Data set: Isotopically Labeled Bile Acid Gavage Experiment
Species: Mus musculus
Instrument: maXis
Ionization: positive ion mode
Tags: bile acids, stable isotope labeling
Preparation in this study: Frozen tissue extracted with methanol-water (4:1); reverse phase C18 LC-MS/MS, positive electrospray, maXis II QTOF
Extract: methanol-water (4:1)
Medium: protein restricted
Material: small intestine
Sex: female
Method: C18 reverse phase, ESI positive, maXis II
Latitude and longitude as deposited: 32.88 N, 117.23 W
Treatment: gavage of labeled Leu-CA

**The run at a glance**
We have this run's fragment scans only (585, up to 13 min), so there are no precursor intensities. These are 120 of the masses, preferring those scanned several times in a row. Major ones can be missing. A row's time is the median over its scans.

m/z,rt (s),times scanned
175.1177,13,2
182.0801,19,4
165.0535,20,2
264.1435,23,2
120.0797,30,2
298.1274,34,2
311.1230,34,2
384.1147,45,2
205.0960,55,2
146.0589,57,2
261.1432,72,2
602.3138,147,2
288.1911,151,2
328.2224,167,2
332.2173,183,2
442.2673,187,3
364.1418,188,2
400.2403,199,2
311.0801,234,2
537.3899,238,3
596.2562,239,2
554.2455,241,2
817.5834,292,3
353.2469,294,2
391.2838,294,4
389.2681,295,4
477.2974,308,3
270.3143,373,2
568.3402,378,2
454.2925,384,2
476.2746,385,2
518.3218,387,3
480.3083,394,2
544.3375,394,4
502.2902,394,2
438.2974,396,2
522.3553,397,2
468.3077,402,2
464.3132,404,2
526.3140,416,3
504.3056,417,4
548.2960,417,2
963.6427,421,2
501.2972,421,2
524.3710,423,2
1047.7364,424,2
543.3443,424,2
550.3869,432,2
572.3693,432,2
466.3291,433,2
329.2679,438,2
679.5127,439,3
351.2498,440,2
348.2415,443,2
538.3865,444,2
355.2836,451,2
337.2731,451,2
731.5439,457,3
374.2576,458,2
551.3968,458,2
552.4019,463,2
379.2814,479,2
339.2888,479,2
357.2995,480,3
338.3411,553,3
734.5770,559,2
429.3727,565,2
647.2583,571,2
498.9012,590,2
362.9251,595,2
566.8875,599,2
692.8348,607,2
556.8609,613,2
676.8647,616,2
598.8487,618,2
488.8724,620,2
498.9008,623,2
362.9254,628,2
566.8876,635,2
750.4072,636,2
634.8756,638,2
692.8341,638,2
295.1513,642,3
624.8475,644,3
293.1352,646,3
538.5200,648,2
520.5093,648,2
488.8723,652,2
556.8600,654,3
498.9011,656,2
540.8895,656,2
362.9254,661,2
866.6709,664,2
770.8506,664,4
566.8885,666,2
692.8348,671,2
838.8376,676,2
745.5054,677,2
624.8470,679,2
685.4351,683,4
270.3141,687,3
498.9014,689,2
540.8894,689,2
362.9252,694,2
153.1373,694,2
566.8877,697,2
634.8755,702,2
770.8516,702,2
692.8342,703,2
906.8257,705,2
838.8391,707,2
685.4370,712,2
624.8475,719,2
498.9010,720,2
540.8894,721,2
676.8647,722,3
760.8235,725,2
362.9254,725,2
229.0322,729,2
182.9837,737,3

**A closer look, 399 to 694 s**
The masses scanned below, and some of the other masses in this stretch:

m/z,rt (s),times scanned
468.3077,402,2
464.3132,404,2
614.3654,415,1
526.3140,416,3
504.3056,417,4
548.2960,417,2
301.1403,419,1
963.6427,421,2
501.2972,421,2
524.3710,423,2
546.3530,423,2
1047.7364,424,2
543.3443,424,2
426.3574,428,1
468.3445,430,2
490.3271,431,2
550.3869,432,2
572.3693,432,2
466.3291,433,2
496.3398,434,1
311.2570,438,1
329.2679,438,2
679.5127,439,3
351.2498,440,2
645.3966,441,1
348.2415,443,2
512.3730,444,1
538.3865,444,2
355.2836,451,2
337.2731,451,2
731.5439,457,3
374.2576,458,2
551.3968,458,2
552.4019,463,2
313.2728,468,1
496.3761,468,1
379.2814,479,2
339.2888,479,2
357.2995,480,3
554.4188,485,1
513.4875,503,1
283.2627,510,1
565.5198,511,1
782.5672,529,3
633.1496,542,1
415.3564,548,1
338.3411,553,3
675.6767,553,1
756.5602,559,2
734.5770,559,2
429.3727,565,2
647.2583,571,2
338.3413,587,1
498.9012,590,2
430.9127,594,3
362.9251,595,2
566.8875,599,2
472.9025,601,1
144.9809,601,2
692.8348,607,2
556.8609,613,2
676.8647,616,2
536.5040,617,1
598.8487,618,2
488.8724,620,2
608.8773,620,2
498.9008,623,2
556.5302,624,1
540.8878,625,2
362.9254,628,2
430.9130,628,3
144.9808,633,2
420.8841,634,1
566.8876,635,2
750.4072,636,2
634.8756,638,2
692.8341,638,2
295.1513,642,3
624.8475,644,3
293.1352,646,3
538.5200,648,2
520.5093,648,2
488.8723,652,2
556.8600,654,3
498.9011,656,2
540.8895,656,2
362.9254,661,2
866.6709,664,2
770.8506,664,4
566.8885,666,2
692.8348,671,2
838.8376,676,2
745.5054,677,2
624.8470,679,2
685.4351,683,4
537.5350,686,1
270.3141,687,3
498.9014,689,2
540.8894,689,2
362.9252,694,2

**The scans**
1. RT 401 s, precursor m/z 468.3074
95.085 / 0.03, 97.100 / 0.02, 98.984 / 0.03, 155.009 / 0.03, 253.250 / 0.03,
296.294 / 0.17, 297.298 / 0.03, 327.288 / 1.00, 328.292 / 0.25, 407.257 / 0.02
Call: [M+H]+ of LPE 17:0, C22H46NO7P (rule-based lipid annotation).
Peak formulas, by exact mass: m/z 327.288 C20H39O3+ (C2H8NO4P lost)

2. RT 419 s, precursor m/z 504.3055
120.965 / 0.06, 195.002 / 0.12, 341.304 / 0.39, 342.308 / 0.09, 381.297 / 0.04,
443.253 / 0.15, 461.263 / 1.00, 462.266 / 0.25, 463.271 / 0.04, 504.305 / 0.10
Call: LPE 18:0, C23H48NO7P, [M+Na]+ (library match). Belongs to lysophosphatidylethanolamine.
Peak formulas, by exact mass: m/z 195.002 C3H9NaO6P+ | m/z 504.305 C23H48NNaO7P+ (precursor)

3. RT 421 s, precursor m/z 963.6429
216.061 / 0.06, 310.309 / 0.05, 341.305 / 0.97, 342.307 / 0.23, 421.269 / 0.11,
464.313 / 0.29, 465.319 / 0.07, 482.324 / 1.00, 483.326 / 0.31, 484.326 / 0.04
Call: Elutes with scan 2, and together they fit one molecule, C23H48NO7P, as [M+Na]+ there and [2M+H]+ here. So this ion is probably C46H97N2O14P2+.
Peak formulas, by exact mass: m/z 216.061 C5H15NO6P+ | m/z 310.309 C20H40NO+ | m/z 464.313 C30H42NO3+ | m/z 482.324 C30H44NO4+

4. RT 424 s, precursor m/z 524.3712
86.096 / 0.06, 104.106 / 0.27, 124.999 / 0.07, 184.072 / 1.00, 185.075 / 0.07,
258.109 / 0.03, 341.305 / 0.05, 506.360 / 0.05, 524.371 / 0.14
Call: Lipid: LPC 18:0 (C26H54NO7P, [M+H]+). The spectrum gives chain length, not branching or attachment site.
Peak formulas, by exact mass: m/z 86.096 C5H12N+ | m/z 104.106 C5H14NO+ | m/z 124.999 C2H6O4P+ | m/z 184.072 C5H15NO4P+ | m/z 524.371 C26H55NO7P+ (precursor)

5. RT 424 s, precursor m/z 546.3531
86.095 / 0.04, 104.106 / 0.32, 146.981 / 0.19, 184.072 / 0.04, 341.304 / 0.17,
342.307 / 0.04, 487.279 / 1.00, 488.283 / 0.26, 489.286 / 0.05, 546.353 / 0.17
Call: Appears at about the same time as scan 4, and together they fit one molecule, C26H54NO7P, as [M+H]+ there and [M+Na]+ here. LPC 18:0, C26H54NO7P, [M+Na]+ (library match). Class: lysophosphatidylcholine.
Peak formulas, by exact mass: m/z 86.095 C5H12N+ | m/z 104.106 C5H14NO+ | m/z 146.981 C2H5NaO4P+ | m/z 341.304 C21H41O3+ | m/z 546.353 C26H54NNaO7P+ (precursor)

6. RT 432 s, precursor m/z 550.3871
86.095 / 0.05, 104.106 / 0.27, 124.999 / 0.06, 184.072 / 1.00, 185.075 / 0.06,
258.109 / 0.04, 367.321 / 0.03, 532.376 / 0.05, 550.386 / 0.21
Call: lysophosphatidylcholine; LPC 20:1; C28H56NO7P; [M+H]+.
Peak formulas, by exact mass: m/z 86.095 C5H12N+ | m/z 104.106 C5H14NO+ | m/z 124.999 C2H6O4P+ | m/z 184.072 C5H15NO4P+ | m/z 550.386 C28H57NO7P+ (precursor)

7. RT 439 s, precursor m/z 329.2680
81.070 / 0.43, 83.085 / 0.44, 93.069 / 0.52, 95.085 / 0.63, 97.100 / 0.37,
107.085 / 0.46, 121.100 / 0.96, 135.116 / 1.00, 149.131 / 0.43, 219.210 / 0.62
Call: Likely formula C19H36O4 ([M+H]+, ion C19H37O4+). (p = 0.99). Likely class: Glycerolipids.
Peak formulas, by exact mass: m/z 81.070 C6H9+ | m/z 83.085 C6H11+ | m/z 93.069 C7H9+ | m/z 95.085 C7H11+ | m/z 97.100 C7H13+ | m/z 107.085 C8H11+ | m/z 121.100 C9H13+ | m/z 135.116 C10H15+ | m/z 149.131 C11H17+

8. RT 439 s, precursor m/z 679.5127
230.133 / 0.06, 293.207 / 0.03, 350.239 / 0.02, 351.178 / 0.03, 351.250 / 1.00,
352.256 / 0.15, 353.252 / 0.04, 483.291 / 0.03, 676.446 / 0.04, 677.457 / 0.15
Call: Elutes with scan 7, and the two masses fit one molecule, C19H36O4, as [M+H]+ there and [2M+Na]+ here. [2M+Na]+ of MG 16:1, C19H36O4. This ion alone may not settle the call. (p = 0.90).
Peak formulas, by exact mass: m/z 351.250 C21H35O4+

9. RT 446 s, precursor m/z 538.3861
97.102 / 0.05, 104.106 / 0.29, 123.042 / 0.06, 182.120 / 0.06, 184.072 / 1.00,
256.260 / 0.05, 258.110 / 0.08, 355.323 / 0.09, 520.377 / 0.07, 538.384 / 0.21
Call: [M+H]+ of LPC 19:0, C27H56NO7P (rule-based lipid annotation).
Peak formulas, by exact mass: m/z 104.106 C5H14NO+ | m/z 184.072 C5H15NO4P+ | m/z 256.260 C16H34NO+ | m/z 538.384 C27H57NO7P+ (precursor)

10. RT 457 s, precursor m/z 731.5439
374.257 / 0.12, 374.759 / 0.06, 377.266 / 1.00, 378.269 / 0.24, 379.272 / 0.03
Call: Ion formula C42H76NaO8+; adduct and structure open. (p = 0.99).
Peak formulas, by exact mass: m/z 374.257 C27H34O+• | m/z 377.266 C23H37O4+

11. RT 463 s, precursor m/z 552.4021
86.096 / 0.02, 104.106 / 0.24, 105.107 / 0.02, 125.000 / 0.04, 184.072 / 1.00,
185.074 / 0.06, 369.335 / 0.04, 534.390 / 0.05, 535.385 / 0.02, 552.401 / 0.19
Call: lysophosphatidylcholine; LPC 20:0; C28H58NO7P; [M+H]+.
Peak formulas, by exact mass: m/z 104.106 C5H14NO+ | m/z 184.072 C5H15NO4P+ | m/z 534.390 C28H57NO6P+ (H2O lost) | m/z 552.401 C28H59NO7P+ (precursor)

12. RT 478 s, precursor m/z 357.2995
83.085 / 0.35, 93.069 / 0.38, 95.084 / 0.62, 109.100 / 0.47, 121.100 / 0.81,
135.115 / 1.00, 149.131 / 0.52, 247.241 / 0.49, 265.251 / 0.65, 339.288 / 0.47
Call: Lipid MG 18:1 (C21H40O4, [M+H]+), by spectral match. The chain is known only by its carbons and double bonds. (monoacylglycerol).
Peak formulas, by exact mass: m/z 83.085 C6H11+ | m/z 93.069 C7H9+ | m/z 95.084 C7H11+ | m/z 109.100 C8H13+ | m/z 121.100 C9H13+ | m/z 135.115 C10H15+ | m/z 149.131 C11H17+ | m/z 247.241 C18H31+ | m/z 265.251 C18H33O+ (C3H8O3 lost) | m/z 339.288 C21H39O3+ (H2O lost)

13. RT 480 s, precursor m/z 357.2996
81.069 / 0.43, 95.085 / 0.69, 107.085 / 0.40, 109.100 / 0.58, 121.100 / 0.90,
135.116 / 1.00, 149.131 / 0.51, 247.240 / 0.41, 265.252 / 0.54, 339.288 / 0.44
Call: MG 18:1, C21H40O4, [M+H]+ (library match). Double-bond position and branching are not determined. Belongs to monoacylglycerol.
Peak formulas, by exact mass: m/z 81.069 C6H9+ | m/z 95.085 C7H11+ | m/z 107.085 C8H11+ | m/z 109.100 C8H13+ | m/z 121.100 C9H13+ | m/z 135.116 C10H15+ | m/z 149.131 C11H17+ | m/z 247.240 C18H31+ | m/z 265.252 C18H33O+ (C3H8O3 lost) | m/z 339.288 C21H39O3+ (H2O lost)

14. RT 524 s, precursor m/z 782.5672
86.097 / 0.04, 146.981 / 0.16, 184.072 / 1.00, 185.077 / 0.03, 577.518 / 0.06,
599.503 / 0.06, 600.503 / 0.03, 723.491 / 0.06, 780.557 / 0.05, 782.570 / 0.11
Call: Ion formula C42H82NNaO8P+; adduct and structure open. (p = 0.97). Likely class: Glycerophospholipids.
Peak formulas, by exact mass: m/z 86.097 C5H12N+ | m/z 146.981 C2H5NaO4P+ | m/z 723.491 C39H73NaO8P+ (C3H9N lost) | m/z 782.570 C42H82NNaO8P+ (precursor)

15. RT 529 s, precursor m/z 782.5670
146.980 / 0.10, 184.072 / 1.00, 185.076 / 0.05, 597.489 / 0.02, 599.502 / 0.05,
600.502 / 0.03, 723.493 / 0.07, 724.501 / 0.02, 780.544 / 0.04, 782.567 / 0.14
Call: Ion formula C42H82NNaO8P+; adduct and structure open. (p = 0.97). Likely class: Glycerophospholipids.
Peak formulas, by exact mass: m/z 146.980 C2H5NaO4P+ | m/z 782.567 C42H82NNaO8P+ (precursor)

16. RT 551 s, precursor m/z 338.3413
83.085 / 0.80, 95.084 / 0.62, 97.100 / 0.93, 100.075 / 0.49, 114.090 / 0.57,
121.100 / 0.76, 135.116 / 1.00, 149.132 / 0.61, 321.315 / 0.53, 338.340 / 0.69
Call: Ion formula C22H44NO+; adduct and structure open. (p = 1.00). Likely class: Fatty Acyls.
Peak formulas, by exact mass: m/z 83.085 C6H11+ | m/z 95.084 C7H11+ | m/z 97.100 C7H13+ | m/z 100.075 C5H10NO+ | m/z 114.090 C6H12NO+ | m/z 121.100 C9H13+ | m/z 135.116 C10H15+ | m/z 149.132 C11H17+ | m/z 338.340 C22H44NO+ (precursor)

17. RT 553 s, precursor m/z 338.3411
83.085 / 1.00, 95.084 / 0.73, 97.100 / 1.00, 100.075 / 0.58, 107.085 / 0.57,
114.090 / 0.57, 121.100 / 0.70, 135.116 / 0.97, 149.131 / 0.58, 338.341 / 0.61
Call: Ion formula C22H44NO+; adduct and structure open. (p = 1.00). Likely class: Fatty Acyls.
Peak formulas, by exact mass: m/z 83.085 C6H11+ | m/z 95.084 C7H11+ | m/z 97.100 C7H13+ | m/z 100.075 C5H10NO+ | m/z 107.085 C8H11+ | m/z 114.090 C6H12NO+ | m/z 121.100 C9H13+ | m/z 135.116 C10H15+ | m/z 149.131 C11H17+ | m/z 338.341 C22H44NO+ (precursor)

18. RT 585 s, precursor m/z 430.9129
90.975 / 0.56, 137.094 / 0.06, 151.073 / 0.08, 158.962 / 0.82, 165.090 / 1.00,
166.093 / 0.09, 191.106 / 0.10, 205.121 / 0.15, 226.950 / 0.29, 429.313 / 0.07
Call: Likely salt cluster ion. (p = 0.85)

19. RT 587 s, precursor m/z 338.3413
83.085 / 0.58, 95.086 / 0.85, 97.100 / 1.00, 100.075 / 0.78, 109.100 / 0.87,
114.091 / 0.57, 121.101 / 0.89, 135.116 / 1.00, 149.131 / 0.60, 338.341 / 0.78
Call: Likely formula C22H43NO ([M+H]+, ion C22H44NO+). (p = 0.97). Likely class: Fatty Acyls.
Peak formulas, by exact mass: m/z 83.085 C6H11+ | m/z 95.086 C7H11+ | m/z 97.100 C7H13+ | m/z 100.075 C5H10NO+ | m/z 109.100 C8H13+ | m/z 114.091 C6H12NO+ | m/z 121.101 C9H13+ | m/z 135.116 C10H15+ | m/z 149.131 C11H17+ | m/z 338.341 C22H44NO+ (precursor)

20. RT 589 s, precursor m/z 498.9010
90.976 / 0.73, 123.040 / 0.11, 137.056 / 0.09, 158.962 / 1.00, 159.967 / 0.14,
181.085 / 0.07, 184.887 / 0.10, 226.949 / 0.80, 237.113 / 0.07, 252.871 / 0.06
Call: Likely salt cluster ion. (p = 0.96)

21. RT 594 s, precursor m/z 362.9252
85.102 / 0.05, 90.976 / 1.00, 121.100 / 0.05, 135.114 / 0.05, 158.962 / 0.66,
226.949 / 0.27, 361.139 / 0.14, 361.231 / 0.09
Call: Likely salt cluster ion. (p = 0.80)

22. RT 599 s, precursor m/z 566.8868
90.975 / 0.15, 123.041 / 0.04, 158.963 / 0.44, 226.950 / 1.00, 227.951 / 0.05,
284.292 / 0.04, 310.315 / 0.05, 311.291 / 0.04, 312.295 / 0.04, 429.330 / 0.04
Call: Likely salt cluster ion. (p = 0.80)

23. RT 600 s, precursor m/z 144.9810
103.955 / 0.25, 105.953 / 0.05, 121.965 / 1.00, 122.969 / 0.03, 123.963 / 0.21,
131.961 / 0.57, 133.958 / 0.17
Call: Likely inorganic or metal-containing ion. (p = 0.80)

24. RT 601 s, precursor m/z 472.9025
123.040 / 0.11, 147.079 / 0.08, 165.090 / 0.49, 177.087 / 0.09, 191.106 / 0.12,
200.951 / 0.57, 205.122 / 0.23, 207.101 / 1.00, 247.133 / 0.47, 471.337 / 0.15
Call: Likely inorganic or metal-containing ion. A better scan would help confirm this. (p = 0.66)

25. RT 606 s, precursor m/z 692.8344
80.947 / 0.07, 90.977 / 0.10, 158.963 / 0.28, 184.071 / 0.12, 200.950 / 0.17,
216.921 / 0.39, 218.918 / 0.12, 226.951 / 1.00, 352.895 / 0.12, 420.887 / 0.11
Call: Likely inorganic or metal-containing ion. (p = 0.80)

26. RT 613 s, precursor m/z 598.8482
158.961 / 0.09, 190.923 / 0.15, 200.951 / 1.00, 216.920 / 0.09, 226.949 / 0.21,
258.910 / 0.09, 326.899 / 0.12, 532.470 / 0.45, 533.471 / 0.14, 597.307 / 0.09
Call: Likely inorganic or metal-containing ion. (p = 0.80)

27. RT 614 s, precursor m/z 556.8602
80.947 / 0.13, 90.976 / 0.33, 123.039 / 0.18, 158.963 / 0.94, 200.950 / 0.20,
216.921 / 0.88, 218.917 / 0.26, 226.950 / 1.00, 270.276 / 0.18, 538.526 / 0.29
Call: Likely inorganic or metal-containing ion. (p = 0.80)

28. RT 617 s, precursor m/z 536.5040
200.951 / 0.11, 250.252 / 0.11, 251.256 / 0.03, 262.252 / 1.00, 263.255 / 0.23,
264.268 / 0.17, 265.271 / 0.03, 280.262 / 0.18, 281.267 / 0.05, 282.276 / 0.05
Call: A weak lead: Cer 34:2;O2, C34H65NO3, [M+H]+. (p = 0.53).
Peak formulas, by exact mass: m/z 250.252 C17H32N+ | m/z 262.252 C18H32N+ | m/z 264.268 C18H34N+ | m/z 280.262 C18H34NO+ | m/z 282.276 C18H36NO+

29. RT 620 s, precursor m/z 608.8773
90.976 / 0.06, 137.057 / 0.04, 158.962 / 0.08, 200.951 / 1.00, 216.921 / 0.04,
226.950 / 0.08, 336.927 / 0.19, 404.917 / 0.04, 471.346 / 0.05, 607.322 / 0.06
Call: Likely inorganic or metal-containing ion. (p = 0.80)

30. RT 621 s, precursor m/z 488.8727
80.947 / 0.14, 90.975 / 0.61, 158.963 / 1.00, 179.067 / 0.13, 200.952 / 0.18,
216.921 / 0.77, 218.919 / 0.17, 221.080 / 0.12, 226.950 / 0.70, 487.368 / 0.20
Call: Likely inorganic or metal-containing ion. (p = 0.80)

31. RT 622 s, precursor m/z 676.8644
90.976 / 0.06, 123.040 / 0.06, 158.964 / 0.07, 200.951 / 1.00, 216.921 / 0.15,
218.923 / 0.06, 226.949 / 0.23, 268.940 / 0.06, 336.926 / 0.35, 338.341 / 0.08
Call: Likely inorganic or metal-containing ion. (p = 0.80)

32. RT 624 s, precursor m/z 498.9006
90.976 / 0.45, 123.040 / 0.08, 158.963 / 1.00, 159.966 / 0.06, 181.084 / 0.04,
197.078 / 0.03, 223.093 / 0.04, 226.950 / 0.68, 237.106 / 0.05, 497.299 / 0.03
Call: Likely salt cluster ion. (p = 0.64)

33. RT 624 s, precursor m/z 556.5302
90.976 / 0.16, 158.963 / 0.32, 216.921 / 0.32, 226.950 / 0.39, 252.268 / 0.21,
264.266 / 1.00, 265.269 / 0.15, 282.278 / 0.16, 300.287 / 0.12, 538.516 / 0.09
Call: A weak lead: Cer 34:0;O3, C34H69NO4, [M+H]+. (p = 0.67).
Peak formulas, by exact mass: m/z 252.268 C17H34N+ | m/z 264.266 C18H34N+ | m/z 282.278 C18H36NO+ | m/z 300.287 C18H38NO2+ | m/z 538.516 C34H68NO3+ (H2O lost)

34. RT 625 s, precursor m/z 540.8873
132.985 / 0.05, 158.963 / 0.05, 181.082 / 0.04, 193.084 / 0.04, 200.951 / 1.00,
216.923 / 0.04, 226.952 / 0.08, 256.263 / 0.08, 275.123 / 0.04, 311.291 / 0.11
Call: Likely inorganic or metal-containing ion. (p = 0.80)

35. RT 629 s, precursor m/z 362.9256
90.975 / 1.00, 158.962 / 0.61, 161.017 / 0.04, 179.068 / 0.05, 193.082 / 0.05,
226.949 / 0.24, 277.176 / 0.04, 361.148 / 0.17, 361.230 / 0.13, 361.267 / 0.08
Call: Likely salt cluster ion. (p = 0.80)

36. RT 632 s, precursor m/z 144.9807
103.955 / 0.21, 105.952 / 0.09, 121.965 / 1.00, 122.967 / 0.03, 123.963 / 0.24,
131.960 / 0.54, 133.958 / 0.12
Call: Likely inorganic or metal-containing ion. (p = 0.80)

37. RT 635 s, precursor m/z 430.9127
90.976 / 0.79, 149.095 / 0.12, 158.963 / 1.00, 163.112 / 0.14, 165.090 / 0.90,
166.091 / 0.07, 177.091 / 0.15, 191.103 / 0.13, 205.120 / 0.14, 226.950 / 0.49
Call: Likely salt cluster ion. (p = 0.85)

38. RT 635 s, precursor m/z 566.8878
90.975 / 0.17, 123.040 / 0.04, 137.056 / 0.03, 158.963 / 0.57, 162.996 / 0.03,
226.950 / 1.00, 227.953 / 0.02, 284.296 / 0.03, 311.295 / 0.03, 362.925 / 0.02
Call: Likely salt cluster ion. (p = 0.80)

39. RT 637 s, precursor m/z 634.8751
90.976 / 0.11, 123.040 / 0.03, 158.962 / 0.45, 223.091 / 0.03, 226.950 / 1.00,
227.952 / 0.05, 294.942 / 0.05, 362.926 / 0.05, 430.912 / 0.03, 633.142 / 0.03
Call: Likely salt cluster ion. (p = 0.80)

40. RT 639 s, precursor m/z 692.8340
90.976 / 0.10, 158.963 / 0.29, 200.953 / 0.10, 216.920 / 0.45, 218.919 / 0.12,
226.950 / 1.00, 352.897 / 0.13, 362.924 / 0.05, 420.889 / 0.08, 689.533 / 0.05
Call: Likely inorganic or metal-containing ion. (p = 0.80)

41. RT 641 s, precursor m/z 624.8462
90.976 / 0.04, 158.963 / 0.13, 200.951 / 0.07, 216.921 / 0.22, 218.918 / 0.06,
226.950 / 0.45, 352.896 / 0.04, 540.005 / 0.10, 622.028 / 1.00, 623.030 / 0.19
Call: Likely inorganic or metal-containing ion. A better scan would help confirm this. (p = 0.78)

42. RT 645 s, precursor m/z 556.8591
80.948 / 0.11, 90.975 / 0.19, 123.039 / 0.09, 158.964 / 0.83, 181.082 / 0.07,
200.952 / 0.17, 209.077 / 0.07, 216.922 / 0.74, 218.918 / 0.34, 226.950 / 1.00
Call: Likely inorganic or metal-containing ion. (p = 0.80)

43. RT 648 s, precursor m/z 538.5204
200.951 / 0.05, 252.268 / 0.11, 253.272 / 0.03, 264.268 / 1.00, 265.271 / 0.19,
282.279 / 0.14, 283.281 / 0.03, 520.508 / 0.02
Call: Cer 18:1;O2/16:0, C34H67NO3, [M+H]+; ceramide by its class-specific fragments. Double-bond positions are not determined.
Peak formulas, by exact mass: m/z 264.268 C18H34N+

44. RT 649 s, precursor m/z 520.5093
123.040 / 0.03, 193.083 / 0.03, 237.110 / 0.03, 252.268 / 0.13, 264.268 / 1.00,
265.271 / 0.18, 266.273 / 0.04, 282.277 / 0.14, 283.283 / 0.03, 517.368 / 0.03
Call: Comes out with scan 43, and together they fit one molecule, C34H67NO3, as [M+H]+ there and [M+H-H2O]+ here. The fragments point to ceramide: Cer 18:1;O2/16:0, C34H67NO3, [M+H-H2O]+.
Peak formulas, by exact mass: m/z 282.277 C18H36NO+

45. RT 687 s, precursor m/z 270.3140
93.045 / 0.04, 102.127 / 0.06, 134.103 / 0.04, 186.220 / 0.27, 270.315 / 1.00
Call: Ion formula C18H40N+; adduct and structure open. (p = 0.92). Likely class: Organonitrogen compounds.
Peak formulas, by exact mass: m/z 102.127 C6H16N+ (C12H24 lost) | m/z 186.220 C12H28N+ (C6H12 lost) | m/z 270.315 C18H40N+ (precursor)

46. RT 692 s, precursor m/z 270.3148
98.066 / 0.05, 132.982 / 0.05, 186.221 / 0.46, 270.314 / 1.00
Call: Ion formula C18H40N+; adduct and structure open. (p = 0.99). Likely class: Organonitrogen compounds.
Peak formulas, by exact mass: m/z 186.221 C12H28N+ (C6H12 lost) | m/z 270.314 C18H40N+ (precursor)

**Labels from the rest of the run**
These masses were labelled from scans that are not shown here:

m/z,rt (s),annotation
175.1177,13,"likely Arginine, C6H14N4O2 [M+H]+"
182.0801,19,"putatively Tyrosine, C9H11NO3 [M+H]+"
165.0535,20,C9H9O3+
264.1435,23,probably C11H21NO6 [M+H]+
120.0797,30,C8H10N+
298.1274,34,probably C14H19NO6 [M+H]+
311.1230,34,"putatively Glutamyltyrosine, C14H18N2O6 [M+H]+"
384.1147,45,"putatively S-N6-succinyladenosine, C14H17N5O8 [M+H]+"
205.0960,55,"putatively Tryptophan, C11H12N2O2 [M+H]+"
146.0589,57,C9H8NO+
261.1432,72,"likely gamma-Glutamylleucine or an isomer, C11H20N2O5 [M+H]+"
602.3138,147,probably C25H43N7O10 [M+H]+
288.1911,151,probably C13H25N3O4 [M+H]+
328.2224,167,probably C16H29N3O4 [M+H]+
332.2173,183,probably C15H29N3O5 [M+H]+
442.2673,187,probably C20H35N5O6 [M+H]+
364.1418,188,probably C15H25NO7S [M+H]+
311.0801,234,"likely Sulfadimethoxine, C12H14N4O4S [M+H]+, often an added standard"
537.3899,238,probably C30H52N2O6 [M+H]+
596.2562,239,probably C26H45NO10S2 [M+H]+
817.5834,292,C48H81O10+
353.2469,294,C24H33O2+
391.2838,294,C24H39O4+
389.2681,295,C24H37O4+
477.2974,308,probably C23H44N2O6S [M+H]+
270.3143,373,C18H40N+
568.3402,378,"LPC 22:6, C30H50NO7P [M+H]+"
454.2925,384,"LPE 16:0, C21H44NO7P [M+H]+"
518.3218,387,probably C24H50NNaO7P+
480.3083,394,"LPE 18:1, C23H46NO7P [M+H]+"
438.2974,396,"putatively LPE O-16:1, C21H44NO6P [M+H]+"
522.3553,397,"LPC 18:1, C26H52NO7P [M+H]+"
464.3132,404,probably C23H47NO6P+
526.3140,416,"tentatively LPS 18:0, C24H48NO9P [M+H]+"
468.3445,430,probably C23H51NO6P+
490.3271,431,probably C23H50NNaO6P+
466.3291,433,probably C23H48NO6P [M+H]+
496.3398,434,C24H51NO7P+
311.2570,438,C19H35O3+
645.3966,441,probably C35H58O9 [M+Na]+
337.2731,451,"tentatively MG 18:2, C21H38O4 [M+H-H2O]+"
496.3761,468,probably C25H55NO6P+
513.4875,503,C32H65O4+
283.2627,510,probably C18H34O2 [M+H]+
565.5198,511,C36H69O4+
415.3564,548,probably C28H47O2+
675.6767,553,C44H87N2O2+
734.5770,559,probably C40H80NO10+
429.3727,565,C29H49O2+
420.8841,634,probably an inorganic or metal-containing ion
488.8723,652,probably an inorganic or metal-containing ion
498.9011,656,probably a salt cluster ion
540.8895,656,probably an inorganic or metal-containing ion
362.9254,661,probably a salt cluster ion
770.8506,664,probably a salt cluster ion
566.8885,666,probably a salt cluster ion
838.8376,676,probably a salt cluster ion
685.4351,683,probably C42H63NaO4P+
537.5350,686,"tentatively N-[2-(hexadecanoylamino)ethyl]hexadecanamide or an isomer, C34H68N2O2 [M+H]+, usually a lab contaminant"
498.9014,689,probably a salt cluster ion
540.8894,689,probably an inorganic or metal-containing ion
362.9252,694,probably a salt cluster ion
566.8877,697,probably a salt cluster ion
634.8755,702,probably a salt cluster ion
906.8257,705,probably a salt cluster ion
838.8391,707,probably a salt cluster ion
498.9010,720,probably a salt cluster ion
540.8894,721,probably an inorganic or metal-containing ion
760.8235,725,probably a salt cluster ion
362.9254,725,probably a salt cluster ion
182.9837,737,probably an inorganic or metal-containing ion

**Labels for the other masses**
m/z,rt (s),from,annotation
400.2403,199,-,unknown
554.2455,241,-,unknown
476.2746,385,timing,probably [M+Na]+ of the molecule that gives 454.2925 (LPE 16:0)
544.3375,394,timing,probably [M+Na]+ of the molecule that gives 522.3553 (LPC 18:1)
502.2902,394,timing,probably [M+Na]+ of the molecule that gives 480.3083 (LPE 18:1)
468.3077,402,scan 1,"LPE 17:0, C22H46NO7P [M+H]+"
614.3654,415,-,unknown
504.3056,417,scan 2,"putatively LPE 18:0, C23H48NO7P [M+Na]+"
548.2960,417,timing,probably [M+Na]+ of the molecule that gives 526.3140 (tentatively LPS 18:0)
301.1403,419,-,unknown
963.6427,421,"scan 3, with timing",probably [2M+H]+ of the molecule that gives 504.3056 (putatively LPE 18:0)
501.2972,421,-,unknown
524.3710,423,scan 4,"LPC 18:0, C26H54NO7P [M+H]+"
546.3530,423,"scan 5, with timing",probably [M+Na]+ of the molecule that gives 524.3710 (LPC 18:0)
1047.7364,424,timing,probably [2M+H]+ of the molecule that gives 524.3710 (LPC 18:0)
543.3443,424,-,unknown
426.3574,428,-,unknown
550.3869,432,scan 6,"LPC 20:1, C28H56NO7P [M+H]+"
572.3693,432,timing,probably [M+Na]+ of the molecule that gives 550.3869 (LPC 20:1)
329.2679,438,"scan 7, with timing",probably [M+H]+ of the molecule that gives 679.5127 (likely MG 16:1)
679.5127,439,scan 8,"likely MG 16:1, C19H36O4 [2M+Na]+"
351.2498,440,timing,probably [M+Na]+ of the molecule that gives 679.5127 (likely MG 16:1)
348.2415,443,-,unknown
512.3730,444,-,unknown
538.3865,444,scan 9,"LPC 19:0, C27H56NO7P [M+H]+"
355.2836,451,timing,probably [M+H]+ of the molecule that gives 337.2731 (tentatively MG 18:2)
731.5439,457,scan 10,C42H76NaO8+
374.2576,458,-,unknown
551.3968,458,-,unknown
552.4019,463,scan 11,"LPC 20:0, C28H58NO7P [M+H]+"
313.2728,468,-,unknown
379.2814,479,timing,probably [M+Na]+ of the molecule that gives 357.2995 (putatively MG 18:1)
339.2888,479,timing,probably [M+H-H2O]+ of the molecule that gives 357.2995 (putatively MG 18:1)
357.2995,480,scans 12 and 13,"putatively MG 18:1, C21H40O4 [M+H]+"
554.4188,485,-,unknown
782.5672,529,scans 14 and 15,C42H82NNaO8P+
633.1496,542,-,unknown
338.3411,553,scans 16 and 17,C22H44NO+
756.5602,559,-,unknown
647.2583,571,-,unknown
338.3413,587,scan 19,probably C22H43NO [M+H]+
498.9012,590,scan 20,probably a salt cluster ion
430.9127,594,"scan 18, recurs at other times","probably a salt cluster ion (perhaps background, or a peak's tail)"
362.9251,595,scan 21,probably a salt cluster ion
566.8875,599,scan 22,probably a salt cluster ion
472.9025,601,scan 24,probably an inorganic or metal-containing ion
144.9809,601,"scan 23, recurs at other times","probably an inorganic or metal-containing ion (perhaps background, or a peak's tail)"
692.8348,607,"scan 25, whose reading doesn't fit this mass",unknown
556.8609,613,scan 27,probably an inorganic or metal-containing ion
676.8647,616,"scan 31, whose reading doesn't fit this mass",unknown
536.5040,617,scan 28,"tentatively Cer 34:2;O2, C34H65NO3 [M+H]+"
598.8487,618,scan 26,probably an inorganic or metal-containing ion
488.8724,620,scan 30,probably an inorganic or metal-containing ion
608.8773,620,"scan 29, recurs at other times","probably an inorganic or metal-containing ion (perhaps background, or a peak's tail)"
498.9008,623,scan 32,probably a salt cluster ion
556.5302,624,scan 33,"tentatively Cer 34:0;O3, C34H69NO4 [M+H]+"
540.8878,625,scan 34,probably an inorganic or metal-containing ion
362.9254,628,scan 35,probably a salt cluster ion
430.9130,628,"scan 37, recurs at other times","probably a salt cluster ion (perhaps background, or a peak's tail)"
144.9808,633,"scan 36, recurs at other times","probably an inorganic or metal-containing ion (perhaps background, or a peak's tail)"
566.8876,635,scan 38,probably a salt cluster ion
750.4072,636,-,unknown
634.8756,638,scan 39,probably a salt cluster ion
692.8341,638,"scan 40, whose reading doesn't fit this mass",unknown
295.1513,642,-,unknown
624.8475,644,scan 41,probably an inorganic or metal-containing ion
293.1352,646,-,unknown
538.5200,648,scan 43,"Cer 18:1;O2/16:0, C34H67NO3 [M+H]+"
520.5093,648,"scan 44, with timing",probably [M+H-H2O]+ of the molecule that gives 538.5200 (Cer 18:1;O2/16:0)
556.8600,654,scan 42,probably an inorganic or metal-containing ion
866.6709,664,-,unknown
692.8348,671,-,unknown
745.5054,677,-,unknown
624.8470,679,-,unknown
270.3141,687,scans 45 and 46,C18H40N+
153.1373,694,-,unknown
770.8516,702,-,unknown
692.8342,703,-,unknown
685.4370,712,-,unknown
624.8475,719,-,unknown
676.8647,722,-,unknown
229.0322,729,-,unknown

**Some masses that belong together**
- At 384 s, 2 masses probably come from one molecule, LPE 16:0 (C21H44NO7P): 454.2925 [M+H]+ and 476.2746 [M+Na]+.
- At 394 s, 2 masses probably come from one molecule, LPE 18:1 (C23H46NO7P): 480.3083 [M+H]+ and 502.2902 [M+Na]+.
- At 397 s, 2 masses probably come from one molecule, LPC 18:1 (C26H52NO7P): 522.3553 [M+H]+ and 544.3375 [M+Na]+.
- At 416 s, 2 masses probably come from one molecule, tentatively LPS 18:0 (C24H48NO9P): 526.3140 [M+H]+ and 548.2960 [M+Na]+.
- At 417 s, 2 masses probably come from one molecule, putatively LPE 18:0 (C23H48NO7P): 504.3056 [M+Na]+ and 963.6427 [2M+H]+.
- At 423 s, 3 masses probably come from one molecule, LPC 18:0 (C26H54NO7P): 524.3710 [M+H]+, 546.3530 [M+Na]+ and 1047.7364 [2M+H]+.
- At 432 s, 2 masses probably come from one molecule, LPC 20:1 (C28H56NO7P): 550.3869 [M+H]+ and 572.3693 [M+Na]+.
- At 439 s, 3 masses probably come from one molecule, likely MG 16:1 (C19H36O4): 679.5127 [2M+Na]+, 329.2679 [M+H]+ and 351.2498 [M+Na]+.
- At 451 s, 2 masses probably come from one molecule, tentatively MG 18:2 (C21H38O4): 337.2731 [M+H-H2O]+ and 355.2836 [M+H]+.
- At 480 s, 3 masses probably come from one molecule, putatively MG 18:1 (C21H40O4): 357.2995 [M+H]+, 379.2814 [M+Na]+ and 339.2888 [M+H-H2O]+.
- At 648 s, 2 masses probably come from one molecule, Cer 18:1;O2/16:0 (C34H67NO3): 538.5200 [M+H]+ and 520.5093 [M+H-H2O]+.